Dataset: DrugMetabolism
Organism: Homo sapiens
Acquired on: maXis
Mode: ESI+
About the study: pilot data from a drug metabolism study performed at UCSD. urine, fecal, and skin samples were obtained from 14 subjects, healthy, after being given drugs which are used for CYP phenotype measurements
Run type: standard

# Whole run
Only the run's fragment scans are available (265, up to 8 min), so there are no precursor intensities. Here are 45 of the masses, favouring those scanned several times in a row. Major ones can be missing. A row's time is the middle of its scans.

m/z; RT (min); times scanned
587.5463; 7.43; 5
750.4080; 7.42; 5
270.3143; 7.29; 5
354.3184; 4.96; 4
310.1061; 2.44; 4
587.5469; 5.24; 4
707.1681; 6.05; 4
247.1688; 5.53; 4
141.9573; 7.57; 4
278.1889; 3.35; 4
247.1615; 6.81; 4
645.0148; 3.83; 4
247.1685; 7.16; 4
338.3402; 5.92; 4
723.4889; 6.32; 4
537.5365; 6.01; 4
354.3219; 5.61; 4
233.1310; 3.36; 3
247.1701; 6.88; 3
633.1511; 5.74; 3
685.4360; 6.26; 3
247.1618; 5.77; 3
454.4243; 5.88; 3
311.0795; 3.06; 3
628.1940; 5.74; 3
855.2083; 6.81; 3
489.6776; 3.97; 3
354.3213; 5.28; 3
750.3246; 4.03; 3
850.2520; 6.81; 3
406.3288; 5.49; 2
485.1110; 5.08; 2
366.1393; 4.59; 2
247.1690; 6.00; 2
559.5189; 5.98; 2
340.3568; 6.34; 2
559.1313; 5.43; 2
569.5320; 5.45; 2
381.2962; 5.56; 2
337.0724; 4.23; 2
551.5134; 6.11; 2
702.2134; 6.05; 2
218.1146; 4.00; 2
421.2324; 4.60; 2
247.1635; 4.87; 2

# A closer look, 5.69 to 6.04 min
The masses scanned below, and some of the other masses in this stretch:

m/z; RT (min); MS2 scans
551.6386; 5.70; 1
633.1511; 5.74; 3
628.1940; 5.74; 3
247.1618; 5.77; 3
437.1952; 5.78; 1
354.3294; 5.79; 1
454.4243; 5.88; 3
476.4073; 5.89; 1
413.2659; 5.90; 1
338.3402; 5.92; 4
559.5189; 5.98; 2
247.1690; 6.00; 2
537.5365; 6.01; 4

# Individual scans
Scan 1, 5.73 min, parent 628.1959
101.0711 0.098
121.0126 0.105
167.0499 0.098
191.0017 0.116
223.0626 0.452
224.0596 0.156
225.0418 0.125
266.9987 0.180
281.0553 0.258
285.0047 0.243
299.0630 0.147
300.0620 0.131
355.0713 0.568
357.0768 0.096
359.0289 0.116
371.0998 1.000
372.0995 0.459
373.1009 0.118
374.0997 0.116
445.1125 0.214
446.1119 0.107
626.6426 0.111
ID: Reads as siloxane background ion.

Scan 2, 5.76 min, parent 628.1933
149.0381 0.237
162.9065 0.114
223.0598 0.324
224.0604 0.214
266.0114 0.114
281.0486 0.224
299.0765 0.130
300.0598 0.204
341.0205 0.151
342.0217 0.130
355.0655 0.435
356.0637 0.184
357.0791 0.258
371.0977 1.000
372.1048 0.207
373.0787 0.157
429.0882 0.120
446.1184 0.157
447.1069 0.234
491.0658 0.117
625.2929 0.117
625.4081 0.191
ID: Best ion formula, uncertain: C27H34NO16+. This scan alone may not settle the call.
Peak formulas, by exact mass: 223.0598 C11H11O5+ | 266.0114 C7H8NO10+ | 281.0486 C9H13O10+ | 299.0765 C13H15O8+ | 355.0655 C15H15O10+ | 356.0637 C7H18NO15+ | 357.0791 C15H17O10+ | 371.0977 C16H19O10+ | 372.1048 C19H18NO7+ | 491.0658 C18H19O16+

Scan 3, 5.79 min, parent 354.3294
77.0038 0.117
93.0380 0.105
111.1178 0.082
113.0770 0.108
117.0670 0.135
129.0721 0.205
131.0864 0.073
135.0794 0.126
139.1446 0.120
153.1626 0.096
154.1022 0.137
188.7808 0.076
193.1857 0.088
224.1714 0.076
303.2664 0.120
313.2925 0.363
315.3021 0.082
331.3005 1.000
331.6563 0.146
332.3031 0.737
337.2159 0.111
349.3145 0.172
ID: By mass alone: 153.1626 C11H21+, 111.1178 C8H15+.

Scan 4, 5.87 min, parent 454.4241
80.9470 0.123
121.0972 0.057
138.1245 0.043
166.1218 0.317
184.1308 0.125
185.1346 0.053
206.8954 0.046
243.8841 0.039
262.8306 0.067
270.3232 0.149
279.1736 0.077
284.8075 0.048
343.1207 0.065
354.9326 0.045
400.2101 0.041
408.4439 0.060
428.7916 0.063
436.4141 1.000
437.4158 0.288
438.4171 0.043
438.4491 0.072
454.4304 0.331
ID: Best ion formula, uncertain: C28H56NO3+.
Peak formulas, by exact mass: 166.1218 C10H16NO+ | 184.1308 C10H18NO2+ | 436.4141 C28H54NO2+ (H2O lost)

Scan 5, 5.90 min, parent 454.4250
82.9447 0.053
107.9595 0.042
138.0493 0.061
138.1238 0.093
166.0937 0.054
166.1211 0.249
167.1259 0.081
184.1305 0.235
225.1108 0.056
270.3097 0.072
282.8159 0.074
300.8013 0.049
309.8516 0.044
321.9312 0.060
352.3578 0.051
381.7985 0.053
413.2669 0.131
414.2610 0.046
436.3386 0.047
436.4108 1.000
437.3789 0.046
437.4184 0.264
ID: Ion formula C28H56NO3+; adduct and structure open. This scan alone may not settle the call.
Peak formulas, by exact mass: 166.1211 C10H16NO+ | 184.1305 C10H18NO2+ | 352.3578 C23H46NO+ | 436.4108 C28H54NO2+ (H2O lost)

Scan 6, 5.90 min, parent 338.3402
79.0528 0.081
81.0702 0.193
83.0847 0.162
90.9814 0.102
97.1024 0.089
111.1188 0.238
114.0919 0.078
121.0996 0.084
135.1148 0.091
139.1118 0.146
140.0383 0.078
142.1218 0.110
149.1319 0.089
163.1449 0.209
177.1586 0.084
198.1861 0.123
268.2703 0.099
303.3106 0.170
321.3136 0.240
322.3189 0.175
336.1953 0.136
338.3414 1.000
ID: Ion C22H44NO+, likely [M+H]+ of C22H43NO; structure open.
Peak formulas, by exact mass: 79.0528 C6H7+ | 81.0702 C6H9+ | 83.0847 C6H11+ | 97.1024 C7H13+ | 114.0919 C6H12NO+ | 121.0996 C9H13+ | 135.1148 C10H15+ | 139.1118 C9H15O+ | 142.1218 C8H16NO+ | 149.1319 C11H17+ | 198.1861 C12H24NO+ | 321.3136 C22H41O+ (NH3 lost) | 338.3414 precursor

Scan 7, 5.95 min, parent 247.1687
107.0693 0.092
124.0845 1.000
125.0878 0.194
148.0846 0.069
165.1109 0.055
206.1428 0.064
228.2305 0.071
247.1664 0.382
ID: Best ion formula, uncertain: C12H19N6+. This scan alone may not settle the call. Much of the strong signal is not assigned to this ion.

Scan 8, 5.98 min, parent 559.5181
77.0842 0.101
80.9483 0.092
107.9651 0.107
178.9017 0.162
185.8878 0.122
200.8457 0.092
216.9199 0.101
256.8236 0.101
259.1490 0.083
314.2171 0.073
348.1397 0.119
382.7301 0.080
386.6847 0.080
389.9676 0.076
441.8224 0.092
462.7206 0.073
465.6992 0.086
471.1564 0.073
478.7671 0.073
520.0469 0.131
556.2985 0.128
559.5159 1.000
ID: Best ion formula, uncertain: C34H68N2NaO2+. Another ion of the same compound would help confirm this.

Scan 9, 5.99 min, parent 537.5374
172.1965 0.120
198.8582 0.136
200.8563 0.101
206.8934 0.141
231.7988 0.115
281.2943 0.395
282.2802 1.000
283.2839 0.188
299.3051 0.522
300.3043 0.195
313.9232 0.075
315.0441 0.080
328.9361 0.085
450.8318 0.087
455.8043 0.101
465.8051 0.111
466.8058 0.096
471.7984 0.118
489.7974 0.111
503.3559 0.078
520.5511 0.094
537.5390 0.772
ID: Tentatively N-[2-(hexadecanoylamino)ethyl]hexadecanamide, CCCCCCCCCCCCCCCC(=O)NCCNC(=O)CCCCCCCCCCCCCCC or a related isomer (C34H68N2O2, [M+H]+). This scan alone may not settle the call.
Peak formulas, by exact mass: 281.2943 C18H37N2+ | 282.2802 C18H36NO+ | 299.3051 C18H39N2O+ | 537.5390 precursor

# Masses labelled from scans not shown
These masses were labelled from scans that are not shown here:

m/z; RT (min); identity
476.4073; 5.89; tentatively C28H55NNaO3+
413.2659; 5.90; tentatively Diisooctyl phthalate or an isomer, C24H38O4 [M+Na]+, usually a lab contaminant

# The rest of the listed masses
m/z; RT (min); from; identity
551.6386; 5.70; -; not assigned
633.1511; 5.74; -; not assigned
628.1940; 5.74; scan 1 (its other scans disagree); probably a siloxane background ion
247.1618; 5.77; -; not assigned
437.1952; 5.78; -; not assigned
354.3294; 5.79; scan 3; not assigned
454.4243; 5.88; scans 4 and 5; tentatively C28H56NO3+
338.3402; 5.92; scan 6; probably C22H43NO [M+H]+
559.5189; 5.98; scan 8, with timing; probably [M+Na]+ of the molecule that gives 537.5365 (tentatively N-[2-(hexadecanoylamino)ethyl]hexadecanamide or an isomer), usually a lab contaminant
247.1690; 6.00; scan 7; tentatively C12H19N6+ (the spectrum may be mixed)
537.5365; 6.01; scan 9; tentatively N-[2-(hexadecanoylamino)ethyl]hexadecanamide or an isomer, C34H68N2O2 [M+H]+, usually a lab contaminant

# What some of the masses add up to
- At 6.01 min, 2 masses probably come from one molecule, tentatively N-[2-(hexadecanoylamino)ethyl]hexadecanamide or an isomer (C34H68N2O2), usually a lab contaminant: 537.5365 [M+H]+ and 559.5189 [M+Na]+.